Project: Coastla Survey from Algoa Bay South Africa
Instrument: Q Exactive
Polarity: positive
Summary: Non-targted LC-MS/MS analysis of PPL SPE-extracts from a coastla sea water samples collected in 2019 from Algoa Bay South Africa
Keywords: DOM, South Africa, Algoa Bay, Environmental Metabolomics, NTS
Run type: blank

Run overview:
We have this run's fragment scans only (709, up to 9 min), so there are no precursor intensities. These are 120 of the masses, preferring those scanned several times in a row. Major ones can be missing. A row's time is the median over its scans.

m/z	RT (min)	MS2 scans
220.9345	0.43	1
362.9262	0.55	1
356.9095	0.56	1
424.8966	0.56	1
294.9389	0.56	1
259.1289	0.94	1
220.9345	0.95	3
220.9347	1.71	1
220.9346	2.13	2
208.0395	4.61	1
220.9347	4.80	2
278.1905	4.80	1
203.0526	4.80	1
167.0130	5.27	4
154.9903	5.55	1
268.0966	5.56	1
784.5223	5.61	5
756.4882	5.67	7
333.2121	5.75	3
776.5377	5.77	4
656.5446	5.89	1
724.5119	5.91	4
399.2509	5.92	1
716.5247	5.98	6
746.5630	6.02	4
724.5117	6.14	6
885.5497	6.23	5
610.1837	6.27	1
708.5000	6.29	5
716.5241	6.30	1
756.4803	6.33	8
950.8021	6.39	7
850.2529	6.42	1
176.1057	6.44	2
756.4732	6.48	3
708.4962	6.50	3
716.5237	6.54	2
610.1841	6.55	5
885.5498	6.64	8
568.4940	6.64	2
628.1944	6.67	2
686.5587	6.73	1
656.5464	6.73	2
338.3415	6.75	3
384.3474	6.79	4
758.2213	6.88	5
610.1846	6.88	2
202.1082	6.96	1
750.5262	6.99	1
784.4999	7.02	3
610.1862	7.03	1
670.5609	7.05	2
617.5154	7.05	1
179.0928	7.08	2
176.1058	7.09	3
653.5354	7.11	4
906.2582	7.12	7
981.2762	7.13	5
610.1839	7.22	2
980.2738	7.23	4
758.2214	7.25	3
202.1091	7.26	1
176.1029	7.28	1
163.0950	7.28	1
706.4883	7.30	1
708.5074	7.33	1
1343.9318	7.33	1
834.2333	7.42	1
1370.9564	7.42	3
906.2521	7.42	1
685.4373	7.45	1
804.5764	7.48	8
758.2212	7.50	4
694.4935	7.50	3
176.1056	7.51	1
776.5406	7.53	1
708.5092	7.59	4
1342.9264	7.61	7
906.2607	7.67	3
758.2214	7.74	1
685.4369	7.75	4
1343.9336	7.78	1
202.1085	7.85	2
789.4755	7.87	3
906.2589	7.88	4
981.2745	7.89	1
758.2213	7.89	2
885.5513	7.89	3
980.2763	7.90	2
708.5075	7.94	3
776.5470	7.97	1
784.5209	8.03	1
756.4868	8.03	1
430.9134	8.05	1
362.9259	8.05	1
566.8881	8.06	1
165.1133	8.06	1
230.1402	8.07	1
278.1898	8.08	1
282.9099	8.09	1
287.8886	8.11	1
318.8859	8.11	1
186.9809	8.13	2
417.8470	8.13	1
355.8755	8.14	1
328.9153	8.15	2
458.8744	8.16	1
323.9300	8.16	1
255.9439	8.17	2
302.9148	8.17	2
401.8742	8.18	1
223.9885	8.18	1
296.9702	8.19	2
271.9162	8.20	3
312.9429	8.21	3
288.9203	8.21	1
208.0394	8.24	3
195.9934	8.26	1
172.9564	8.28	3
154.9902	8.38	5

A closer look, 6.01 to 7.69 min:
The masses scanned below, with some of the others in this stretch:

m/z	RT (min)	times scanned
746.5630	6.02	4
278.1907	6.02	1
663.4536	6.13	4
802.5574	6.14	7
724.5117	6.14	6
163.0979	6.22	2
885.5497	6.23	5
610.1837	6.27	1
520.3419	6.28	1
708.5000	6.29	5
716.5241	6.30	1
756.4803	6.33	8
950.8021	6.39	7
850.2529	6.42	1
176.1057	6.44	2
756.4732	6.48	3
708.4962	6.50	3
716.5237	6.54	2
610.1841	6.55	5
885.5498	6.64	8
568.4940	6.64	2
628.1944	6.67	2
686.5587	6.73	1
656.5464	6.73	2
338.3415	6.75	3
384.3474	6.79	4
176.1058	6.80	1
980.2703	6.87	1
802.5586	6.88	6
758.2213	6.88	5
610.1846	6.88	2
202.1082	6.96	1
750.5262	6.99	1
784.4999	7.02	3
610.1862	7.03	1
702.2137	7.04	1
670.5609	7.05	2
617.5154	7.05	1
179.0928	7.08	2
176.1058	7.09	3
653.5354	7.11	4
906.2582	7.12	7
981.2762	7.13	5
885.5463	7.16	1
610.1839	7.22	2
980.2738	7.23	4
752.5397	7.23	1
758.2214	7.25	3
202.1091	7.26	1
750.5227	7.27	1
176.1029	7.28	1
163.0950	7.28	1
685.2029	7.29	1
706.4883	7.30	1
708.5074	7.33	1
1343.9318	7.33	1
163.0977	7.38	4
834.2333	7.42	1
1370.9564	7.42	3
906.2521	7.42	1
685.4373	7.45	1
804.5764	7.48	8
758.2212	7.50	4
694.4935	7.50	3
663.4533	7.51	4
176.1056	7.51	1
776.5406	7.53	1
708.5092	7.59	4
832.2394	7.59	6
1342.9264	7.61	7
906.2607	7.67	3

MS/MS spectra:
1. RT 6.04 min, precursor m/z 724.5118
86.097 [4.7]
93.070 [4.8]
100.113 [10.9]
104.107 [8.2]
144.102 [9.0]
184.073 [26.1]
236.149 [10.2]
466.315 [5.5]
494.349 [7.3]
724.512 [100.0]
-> Level 3: DGTS 34:8 | C44H69NO7 | [M+H]+. Only the total of carbons and double bonds is known.
Assigned peaks: 724.512 C44H70NO7+ precursor; 494.349 C28H48NO6+; 236.149 C10H22NO5+; 144.102 C7H14NO2+; 100.113 C6H14N+; 93.070 C7H9+

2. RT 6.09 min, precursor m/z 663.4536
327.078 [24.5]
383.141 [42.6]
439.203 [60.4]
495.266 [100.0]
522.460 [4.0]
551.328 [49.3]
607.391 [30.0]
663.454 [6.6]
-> Neutral formula C42H63O4P ([M+H]+); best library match Tris(2,4-di-tert-butylphenyl)phosphate, SMILES CC(C)(C)c1cc(C(C)(C)C)ccc1OP(=O)(Oc1ccc(C(C)(C)C)cc1C(C)(C)C)Oc1ccc(C(C)(C)C)cc1C(C)(C)C. A positional isomer or stereoisomer could give the same spectrum. Belongs to Organic acids and derivatives > Organic phosphoric acids and derivatives.
Assigned peaks: 663.454 C42H64O4P+ precursor; 607.391 C38H56O4P+ (loss of C4H8); 551.328 C34H48O4P+ (loss of C8H16); 495.266 C30H40O4P+ (loss of C12H24); 439.203 C26H32O4P+; 383.141 C22H24O4P+

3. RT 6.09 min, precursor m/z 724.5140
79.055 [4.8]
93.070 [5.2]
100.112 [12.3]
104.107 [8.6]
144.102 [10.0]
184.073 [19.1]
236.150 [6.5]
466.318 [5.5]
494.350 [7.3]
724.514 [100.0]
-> Lipid: DGTS 34:8 (C44H69NO7, [M+H]+).
Assigned peaks: 724.514 C44H70NO7+ precursor; 494.350 C28H48NO6+; 466.318 C26H44NO6+; 236.150 C10H22NO5+; 144.102 C7H14NO2+; 100.112 C6H14N+; 93.070 C7H9+; 79.055 C6H7+

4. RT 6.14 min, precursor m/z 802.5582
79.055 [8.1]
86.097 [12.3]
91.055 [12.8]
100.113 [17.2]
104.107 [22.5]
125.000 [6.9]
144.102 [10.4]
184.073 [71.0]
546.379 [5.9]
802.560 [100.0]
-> Level 3: DGTS 40:11 | C50H75NO7 | [M+H]+. Only the total of carbons and double bonds is known.
Assigned peaks: 802.560 C50H76NO7+ precursor; 546.379 C32H52NO6+; 144.102 C7H14NO2+; 100.113 C6H14N+; 91.055 C7H7+; 79.055 C6H7+

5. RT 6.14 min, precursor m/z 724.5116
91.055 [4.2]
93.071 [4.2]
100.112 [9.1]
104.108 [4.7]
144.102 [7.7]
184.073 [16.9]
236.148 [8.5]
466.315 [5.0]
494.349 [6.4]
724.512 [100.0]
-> [M+H]+ of DGTS 34:8, C44H69NO7 (rule-based lipid annotation). Sum composition; the individual chains are not resolved.
Assigned peaks: 724.512 C44H70NO7+ precursor; 494.349 C28H48NO6+; 466.315 C26H44NO6+; 144.102 C7H14NO2+; 100.112 C6H14N+; 93.071 C7H9+; 91.055 C7H7+

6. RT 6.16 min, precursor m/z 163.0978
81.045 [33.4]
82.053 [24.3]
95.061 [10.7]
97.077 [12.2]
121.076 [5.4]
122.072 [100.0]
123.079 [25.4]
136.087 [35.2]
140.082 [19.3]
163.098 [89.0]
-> Ion formula C8H11N4+; adduct and structure open.
Assigned peaks: 163.098 C8H11N4+ precursor; 136.087 C7H10N3+ (loss of HCN); 123.079 C6H9N3+•; 122.072 C6H8N3+ (loss of C2H3N); 121.076 C7H9N2+ (loss of CH2N2); 97.077 C5H9N2+ (loss of C3H2N2); 95.061 C5H7N2+ (loss of C3H4N2); 81.045 C4H5N2+ (loss of C4H6N2)

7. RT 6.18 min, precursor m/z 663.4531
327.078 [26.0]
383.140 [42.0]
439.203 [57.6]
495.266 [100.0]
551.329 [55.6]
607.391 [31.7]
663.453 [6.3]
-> Tris(2,4-di-tert-butylphenyl)phosphate, C42H63O4P, [M+H]+, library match (level 2). SMILES CC(C)(C)c1cc(C(C)(C)C)ccc1OP(=O)(Oc1ccc(C(C)(C)C)cc1C(C)(C)C)Oc1ccc(C(C)(C)C)cc1C(C)(C)C. (Organic acids and derivatives > Organic phosphoric acids and derivatives).
Assigned peaks: 663.453 C42H64O4P+ precursor; 607.391 C38H56O4P+ (loss of C4H8); 551.329 C34H48O4P+ (loss of C8H16); 495.266 C30H40O4P+ (loss of C12H24); 439.203 C26H32O4P+; 383.140 C22H24O4P+

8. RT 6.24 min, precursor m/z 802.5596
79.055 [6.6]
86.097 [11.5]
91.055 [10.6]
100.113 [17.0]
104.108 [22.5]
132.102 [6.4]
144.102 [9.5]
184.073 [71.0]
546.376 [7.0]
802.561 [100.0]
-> By mass alone: 104.108 C5H14NO+, 100.113 C6H14N+, 91.055 C7H7+, 86.097 C5H12N+, 79.055 C6H7+. No formula scored well. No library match.

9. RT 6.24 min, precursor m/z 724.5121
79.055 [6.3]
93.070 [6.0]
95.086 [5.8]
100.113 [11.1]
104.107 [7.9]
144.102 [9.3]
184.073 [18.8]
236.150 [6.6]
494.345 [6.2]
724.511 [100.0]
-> Level 3: DGTS 34:8 | C44H69NO7 | [M+H]+. Sum composition; the individual chains are not resolved.
Assigned peaks: 724.511 C44H70NO7+ precursor; 236.150 C10H22NO5+; 144.102 C7H14NO2+; 100.113 C6H14N+; 95.086 C7H11+; 93.070 C7H9+; 79.055 C6H7+

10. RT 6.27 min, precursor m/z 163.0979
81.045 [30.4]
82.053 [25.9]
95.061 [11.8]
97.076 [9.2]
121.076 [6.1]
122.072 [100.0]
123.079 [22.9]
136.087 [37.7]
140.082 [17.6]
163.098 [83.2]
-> Ion formula C8H11N4+; adduct and structure open.
Assigned peaks: 163.098 C8H11N4+ precursor; 136.087 C7H10N3+ (loss of HCN); 123.079 C6H9N3+•; 122.072 C6H8N3+ (loss of C2H3N); 121.076 C7H9N2+ (loss of CH2N2); 97.076 C5H9N2+ (loss of C3H2N2); 95.061 C5H7N2+ (loss of C3H4N2); 81.045 C4H5N2+ (loss of C4H6N2)

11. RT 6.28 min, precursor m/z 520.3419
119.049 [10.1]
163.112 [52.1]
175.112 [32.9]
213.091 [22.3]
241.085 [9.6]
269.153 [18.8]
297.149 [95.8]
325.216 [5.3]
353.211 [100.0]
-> Ion C33H46NO4+, likely [M+NH4]+ of C33H42O4; structure open.
Assigned peaks: 353.211 C23H29O3+ (loss of C10H17NO); 325.216 C22H29O2+ (loss of C11H17NO2); 297.149 C19H21O3+; 269.153 C18H21O2+; 241.085 C15H13O3+; 213.091 C14H13O2+; 175.112 C12H15O+; 163.112 C11H15O+; 119.049 C8H7O+

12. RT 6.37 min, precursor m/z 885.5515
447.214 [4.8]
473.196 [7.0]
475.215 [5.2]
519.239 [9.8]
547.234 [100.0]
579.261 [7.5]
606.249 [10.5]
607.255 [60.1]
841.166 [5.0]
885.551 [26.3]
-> Tentatively Pheophytin-b, C=Cc1c(C)c2cc3nc(c4c5[nH]c(cc6nc(cc1[nH]2)C(C=O)=C6CC)c(C)c5C(=O)C4C(=O)OC)C(CCC(=O)OCC=C(C)CCCC(C)CCCC(C)CCCC(C)C)C3C or a related isomer (C55H72N4O6, [M+H]+). Likely class: Tetrapyrroles and derivatives.
Assigned peaks: 885.551 C55H73N4O6+ precursor; 607.255 C35H35N4O6+; 606.249 C35H34N4O6+•; 579.261 C34H35N4O5+; 547.234 C33H31N4O4+; 519.239 C32H31N4O3+; 447.214 C35H27+

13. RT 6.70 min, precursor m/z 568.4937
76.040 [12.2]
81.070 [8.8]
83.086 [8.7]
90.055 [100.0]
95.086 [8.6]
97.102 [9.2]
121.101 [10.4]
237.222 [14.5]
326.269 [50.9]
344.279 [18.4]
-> Ion C34H66NO5+, likely [M+H]+ of C34H65NO5; structure open. Likely class: Carboxylic acids and derivatives.
Structure candidates for C34H65NO5 [M+H]+, most likely first: 0.08 COC(=O)CNC(=O)CC(CCCCCCCCCCC(C)C)OC(=O)CCCCCCCCCCCC(C)C (in silico); 0.07 CCCCCCCCCCCCCC(CC(=O)NCC(=O)OC)OC(=O)CCCCCCCCCCCC(C)C (in silico); 0.85 not listed
Assigned peaks: 344.279 C19H38NO4+; 326.269 C19H36NO3+; 237.222 C16H29O+; 121.101 C9H13+; 97.102 C7H13+; 95.086 C7H11+; 90.055 C3H8NO2+; 83.086 C6H11+; 81.070 C6H9+; 76.040 C2H6NO2+

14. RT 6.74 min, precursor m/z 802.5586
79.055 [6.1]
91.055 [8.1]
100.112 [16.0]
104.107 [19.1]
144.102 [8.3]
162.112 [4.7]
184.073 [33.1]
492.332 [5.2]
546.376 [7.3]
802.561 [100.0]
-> Lipid: DGTS 40:11 (C50H75NO7, [M+H]+). Sum composition; the individual chains are not resolved.
Assigned peaks: 802.561 C50H76NO7+ precursor; 546.376 C36H50O4+•; 492.332 C28H46NO6+; 162.112 C7H16NO3+; 144.102 C7H14NO2+; 100.112 C6H14N+; 91.055 C7H7+; 79.055 C6H7+

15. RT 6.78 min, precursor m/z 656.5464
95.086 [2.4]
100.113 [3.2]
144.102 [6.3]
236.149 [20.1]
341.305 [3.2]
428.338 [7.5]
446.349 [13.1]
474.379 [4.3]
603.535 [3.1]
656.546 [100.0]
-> Fragments are those of a DGTS or DGTA betaine lipid. Mass fits DGTS 28:0, C38H73NO7, as [M+H]+.
Assigned peaks: 656.546 C38H74NO7+ precursor; 474.379 C26H52NO6+ (loss of C12H22O); 446.349 C24H48NO6+; 428.338 C24H46NO5+; 341.305 C21H41O3+; 236.149 C10H22NO5+; 144.102 C7H14NO2+; 100.113 C6H14N+; 95.086 C7H11+

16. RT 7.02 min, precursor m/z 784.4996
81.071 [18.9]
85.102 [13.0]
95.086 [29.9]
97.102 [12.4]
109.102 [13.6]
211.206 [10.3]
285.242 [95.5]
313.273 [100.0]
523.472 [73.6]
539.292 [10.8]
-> By mass alone: 109.102 C8H13+, 97.102 C7H13+, 95.086 C7H11+, 85.102 C6H13+, 81.071 C6H9+. No formula scored well. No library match.

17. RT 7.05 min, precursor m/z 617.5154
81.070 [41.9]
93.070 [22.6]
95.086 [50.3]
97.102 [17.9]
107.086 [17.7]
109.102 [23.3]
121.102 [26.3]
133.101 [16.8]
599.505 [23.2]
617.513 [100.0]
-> Tentative composition C39H69O5+.
Assigned peaks: 617.513 C39H69O5+ precursor; 599.505 C39H67O4+ (loss of H2O); 133.101 C10H13+; 121.102 C9H13+; 109.102 C8H13+; 107.086 C8H11+; 97.102 C7H13+; 95.086 C7H11+; 93.070 C7H9+; 81.070 C6H9+

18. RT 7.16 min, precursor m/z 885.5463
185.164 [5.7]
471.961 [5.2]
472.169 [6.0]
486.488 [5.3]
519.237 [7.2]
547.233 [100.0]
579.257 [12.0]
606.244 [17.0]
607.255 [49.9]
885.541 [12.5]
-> Tentatively Pheophytin-b, C=Cc1c(C)c2cc3nc(c4c5[nH]c(cc6nc(cc1[nH]2)C(C=O)=C6CC)c(C)c5C(=O)C4C(=O)OC)C(CCC(=O)OCC=C(C)CCCC(C)CCCC(C)CCCC(C)C)C3C or a related isomer (C55H72N4O6, [M+H]+). Likely class: Tetrapyrroles and derivatives.
Assigned peaks: 607.255 C35H35N4O6+; 547.233 C33H31N4O4+

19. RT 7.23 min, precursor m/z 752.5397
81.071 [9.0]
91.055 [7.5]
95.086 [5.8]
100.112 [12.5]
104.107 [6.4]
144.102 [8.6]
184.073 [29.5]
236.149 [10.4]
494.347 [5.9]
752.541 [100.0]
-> By mass alone: 104.107 C5H14NO+, 100.112 C6H14N+, 95.086 C7H11+, 91.055 C7H7+, 81.071 C6H9+. Tentative formulas, best first: C39H79NO10P+ 0.22. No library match.

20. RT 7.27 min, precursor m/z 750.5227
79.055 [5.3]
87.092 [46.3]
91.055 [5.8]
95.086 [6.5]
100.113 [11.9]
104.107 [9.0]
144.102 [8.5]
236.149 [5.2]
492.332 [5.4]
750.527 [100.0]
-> By mass alone: 104.107 C5H14NO+, 100.113 C6H14N+, 95.086 C7H11+, 91.055 C7H7+, 87.092 C4H11N2+, 79.055 C6H7+. No formula scored well. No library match.

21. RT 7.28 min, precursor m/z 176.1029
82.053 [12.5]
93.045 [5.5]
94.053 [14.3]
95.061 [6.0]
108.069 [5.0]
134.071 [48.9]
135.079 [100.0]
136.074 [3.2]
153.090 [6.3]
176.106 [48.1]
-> No formula scored well. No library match.

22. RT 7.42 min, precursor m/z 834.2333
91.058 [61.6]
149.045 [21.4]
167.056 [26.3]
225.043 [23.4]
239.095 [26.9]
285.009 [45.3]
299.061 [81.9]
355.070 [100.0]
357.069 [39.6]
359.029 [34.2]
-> No formula scored well. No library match.

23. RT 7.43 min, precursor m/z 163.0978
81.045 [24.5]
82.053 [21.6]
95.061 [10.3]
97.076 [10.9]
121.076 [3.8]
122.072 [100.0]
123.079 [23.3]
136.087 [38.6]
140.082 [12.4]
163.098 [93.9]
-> Ion formula C8H11N4+; adduct and structure open.
Assigned peaks: 163.098 C8H11N4+ precursor; 136.087 C7H10N3+ (loss of HCN); 123.079 C6H9N3+•; 122.072 C6H8N3+ (loss of C2H3N); 97.076 C5H9N2+ (loss of C3H2N2); 95.061 C5H7N2+ (loss of C3H4N2); 81.045 C4H5N2+ (loss of C4H6N2)

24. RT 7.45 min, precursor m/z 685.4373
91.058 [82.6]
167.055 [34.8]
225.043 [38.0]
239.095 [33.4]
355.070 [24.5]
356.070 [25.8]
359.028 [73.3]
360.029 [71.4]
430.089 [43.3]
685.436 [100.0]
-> Ion formula C42H63NaO4P+; adduct and structure open. This ion alone may not settle the call.

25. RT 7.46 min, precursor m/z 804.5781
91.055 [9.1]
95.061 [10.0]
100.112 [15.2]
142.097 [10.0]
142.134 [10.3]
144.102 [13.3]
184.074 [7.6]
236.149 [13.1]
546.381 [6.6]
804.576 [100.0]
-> Fragments are those of a DGTS or DGTA betaine lipid. Mass fits DGTS 40:10, C50H77NO7, as [M+H]+. Only the total of carbons and double bonds is known.
Assigned peaks: 804.576 C50H78NO7+ precursor; 546.381 C32H52NO6+; 236.149 C10H22NO5+; 144.102 C7H14NO2+; 100.112 C6H14N+; 91.055 C7H7+

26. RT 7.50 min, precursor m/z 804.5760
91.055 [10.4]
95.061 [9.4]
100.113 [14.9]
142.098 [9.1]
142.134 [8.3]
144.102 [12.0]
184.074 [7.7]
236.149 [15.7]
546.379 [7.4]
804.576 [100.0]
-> Lipid: DGTS 40:10 (C50H77NO7, [M+H]+).
Assigned peaks: 804.576 C50H78NO7+ precursor; 546.379 C32H52NO6+; 236.149 C10H22NO5+; 144.102 C7H14NO2+; 100.113 C6H14N+; 91.055 C7H7+

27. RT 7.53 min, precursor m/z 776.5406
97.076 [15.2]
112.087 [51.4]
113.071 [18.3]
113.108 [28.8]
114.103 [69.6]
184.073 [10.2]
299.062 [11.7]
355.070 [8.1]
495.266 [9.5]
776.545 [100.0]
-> By mass alone: 113.108 C6H13N2+, 113.071 C5H9N2O+, 97.076 C5H9N2+. No formula scored well. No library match.

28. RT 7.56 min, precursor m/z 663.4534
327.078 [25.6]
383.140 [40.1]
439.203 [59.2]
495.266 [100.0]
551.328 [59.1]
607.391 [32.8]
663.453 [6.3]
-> Level 2: Tris(2,4-di-tert-butylphenyl)phosphate | C42H63O4P | [M+H]+ | CC(C)(C)c1ccc(OP(=O)(Oc2ccc(C(C)(C)C)cc2C(C)(C)C)Oc2ccc(C(C)(C)C)cc2C(C)(C)C)c(C(C)(C)C)c1 No standard was run, so an isomer is possible. (Organic acids and derivatives / Organic phosphoric acids and derivatives).
Assigned peaks: 663.453 C42H64O4P+ precursor; 607.391 C38H56O4P+ (loss of C4H8); 551.328 C34H48O4P+ (loss of C8H16); 495.266 C30H40O4P+ (loss of C12H24); 439.203 C26H32O4P+; 383.140 C22H24O4P+

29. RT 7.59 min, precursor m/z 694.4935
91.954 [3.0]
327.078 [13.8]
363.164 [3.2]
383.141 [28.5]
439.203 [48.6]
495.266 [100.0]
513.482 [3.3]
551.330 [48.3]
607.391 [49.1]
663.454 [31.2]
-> Precursor loses CH5N to 663.454. Tentative formulas, best first: C36H72NO9S+ 0.11. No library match.

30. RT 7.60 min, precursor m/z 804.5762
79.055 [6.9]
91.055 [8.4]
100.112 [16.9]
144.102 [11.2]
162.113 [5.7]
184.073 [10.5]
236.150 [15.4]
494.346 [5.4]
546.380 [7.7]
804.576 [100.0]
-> DGTS or DGTA betaine lipid; DGTS 40:10; C50H77NO7; [M+H]+. Sum composition; the individual chains are not resolved.
Assigned peaks: 804.576 C50H78NO7+ precursor; 546.380 C32H52NO6+; 494.346 C28H48NO6+; 236.150 C10H22NO5+; 162.113 C7H16NO3+; 144.102 C7H14NO2+; 100.112 C6H14N+; 91.055 C7H7+; 79.055 C6H7+

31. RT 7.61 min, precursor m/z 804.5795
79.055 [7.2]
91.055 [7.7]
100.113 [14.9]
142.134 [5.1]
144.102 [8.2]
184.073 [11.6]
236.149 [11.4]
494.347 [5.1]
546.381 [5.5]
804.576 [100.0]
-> Fragments are those of a DGTS or DGTA betaine lipid. Mass fits DGTS 40:10, C50H77NO7, as [M+H]+.
Assigned peaks: 804.576 C50H78NO7+ precursor; 546.381 C32H52NO6+; 494.347 C28H48NO6+; 236.149 C10H22NO5+; 144.102 C7H14NO2+; 100.113 C6H14N+; 91.055 C7H7+; 79.055 C6H7+

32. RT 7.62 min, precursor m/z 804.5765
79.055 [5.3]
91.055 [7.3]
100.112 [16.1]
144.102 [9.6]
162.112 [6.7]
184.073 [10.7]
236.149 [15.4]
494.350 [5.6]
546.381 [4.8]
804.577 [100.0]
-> Level 3: DGTS 40:10 | C50H77NO7 | [M+H]+.
Assigned peaks: 804.577 C50H78NO7+ precursor; 546.381 C32H52NO6+; 494.350 C28H48NO6+; 236.149 C10H22NO5+; 162.112 C7H16NO3+; 144.102 C7H14NO2+; 100.112 C6H14N+; 91.055 C7H7+; 79.055 C6H7+

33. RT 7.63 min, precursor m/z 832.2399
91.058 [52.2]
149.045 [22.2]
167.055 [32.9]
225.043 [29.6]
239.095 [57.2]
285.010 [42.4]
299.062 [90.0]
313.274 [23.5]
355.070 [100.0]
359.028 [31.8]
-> Likely siloxane background ion.

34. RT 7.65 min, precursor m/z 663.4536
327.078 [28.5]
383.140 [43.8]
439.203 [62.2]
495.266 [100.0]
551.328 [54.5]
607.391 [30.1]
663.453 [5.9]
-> C42H63O4P, seen as [M+H]+. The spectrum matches Tris(2,4-di-tert-butylphenyl)phosphate, CC(C)(C)c1ccc(OP(=O)(Oc2ccc(C(C)(C)C)cc2C(C)(C)C)Oc2ccc(C(C)(C)C)cc2C(C)(C)C)c(C(C)(C)C)c1 (MSI level 2). Regioisomers cannot be ruled out by MS2. Compound class: Organic phosphoric acids and derivatives.
Assigned peaks: 663.453 C42H64O4P+ precursor; 607.391 C38H56O4P+ (loss of C4H8); 551.328 C34H48O4P+ (loss of C8H16); 495.266 C30H40O4P+ (loss of C12H24); 439.203 C26H32O4P+; 383.140 C22H24O4P+

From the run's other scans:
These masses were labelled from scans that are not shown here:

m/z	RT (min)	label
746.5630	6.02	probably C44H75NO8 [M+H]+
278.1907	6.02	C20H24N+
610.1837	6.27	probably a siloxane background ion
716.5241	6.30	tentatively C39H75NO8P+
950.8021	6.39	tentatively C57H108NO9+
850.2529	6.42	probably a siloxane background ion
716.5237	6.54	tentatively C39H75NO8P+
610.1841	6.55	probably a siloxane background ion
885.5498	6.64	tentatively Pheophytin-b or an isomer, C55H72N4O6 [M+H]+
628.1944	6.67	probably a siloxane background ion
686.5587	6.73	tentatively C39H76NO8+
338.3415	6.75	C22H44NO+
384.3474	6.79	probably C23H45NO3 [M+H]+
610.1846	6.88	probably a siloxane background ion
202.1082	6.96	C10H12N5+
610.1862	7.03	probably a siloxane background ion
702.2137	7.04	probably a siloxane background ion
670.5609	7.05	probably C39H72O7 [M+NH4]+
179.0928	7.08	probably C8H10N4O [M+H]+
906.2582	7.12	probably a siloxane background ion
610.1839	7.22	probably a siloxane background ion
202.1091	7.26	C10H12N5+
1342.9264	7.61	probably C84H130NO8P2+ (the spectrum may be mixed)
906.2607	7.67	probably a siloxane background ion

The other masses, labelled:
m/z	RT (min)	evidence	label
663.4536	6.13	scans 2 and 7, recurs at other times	putatively Tris(2,4-di-tert-butylphenyl)phosphate, C42H63O4P [M+H]+, usually a lab contaminant (perhaps background, or a peak's tail)
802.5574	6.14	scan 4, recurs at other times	DGTS 40:11, C50H75NO7 [M+H]+ (perhaps background, or a peak's tail)
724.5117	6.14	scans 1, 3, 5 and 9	DGTS 34:8, C44H69NO7 [M+H]+
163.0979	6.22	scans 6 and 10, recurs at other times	C8H11N4+ (perhaps background, or a peak's tail)
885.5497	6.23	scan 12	tentatively Pheophytin-b or an isomer, C55H72N4O6 [M+H]+
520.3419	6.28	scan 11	probably C33H42O4 [M+NH4]+
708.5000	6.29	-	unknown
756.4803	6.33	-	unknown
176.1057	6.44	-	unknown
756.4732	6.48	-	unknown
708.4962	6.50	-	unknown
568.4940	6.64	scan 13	probably C34H65NO5 [M+H]+
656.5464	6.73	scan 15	DGTS 28:0, C38H73NO7 [M+H]+
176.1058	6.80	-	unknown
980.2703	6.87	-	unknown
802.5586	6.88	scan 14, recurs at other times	DGTS 40:11, C50H75NO7 [M+H]+ (perhaps background, or a peak's tail)
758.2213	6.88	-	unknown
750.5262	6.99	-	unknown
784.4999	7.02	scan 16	unknown
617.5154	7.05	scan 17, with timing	probably [M+H-2H2O]+ of the molecule that gives 670.5609 (C39H72O7)
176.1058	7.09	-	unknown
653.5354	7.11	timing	probably [M+H]+ of the molecule that gives 670.5609 (C39H72O7)
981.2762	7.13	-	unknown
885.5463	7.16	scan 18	tentatively Pheophytin-b or an isomer, C55H72N4O6 [M+H]+
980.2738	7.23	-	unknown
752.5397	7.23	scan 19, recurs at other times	unknown (perhaps background, or a peak's tail)
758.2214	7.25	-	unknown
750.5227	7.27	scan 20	unknown
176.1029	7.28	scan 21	unknown
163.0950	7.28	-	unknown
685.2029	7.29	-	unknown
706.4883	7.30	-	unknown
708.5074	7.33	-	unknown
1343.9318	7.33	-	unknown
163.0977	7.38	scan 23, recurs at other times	C8H11N4+ (perhaps background, or a peak's tail)
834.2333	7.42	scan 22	unknown
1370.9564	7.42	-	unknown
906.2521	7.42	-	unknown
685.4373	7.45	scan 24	probably C42H63NaO4P+
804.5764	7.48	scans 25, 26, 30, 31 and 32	DGTS 40:10, C50H77NO7 [M+H]+
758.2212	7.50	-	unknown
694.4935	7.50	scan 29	unknown
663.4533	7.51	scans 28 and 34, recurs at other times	putatively Tris(2,4-di-tert-butylphenyl)phosphate, C42H63O4P [M+H]+, usually a lab contaminant (perhaps background, or a peak's tail)
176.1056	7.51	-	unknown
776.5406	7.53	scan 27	unknown
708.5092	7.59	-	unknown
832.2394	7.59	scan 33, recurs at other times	probably a siloxane background ion (perhaps background, or a peak's tail)

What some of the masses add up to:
- At 7.05 min, 3 masses probably come from one molecule, C39H72O7: 670.5609 [M+NH4]+, 653.5354 [M+H]+ and 617.5154 [M+H-2H2O]+.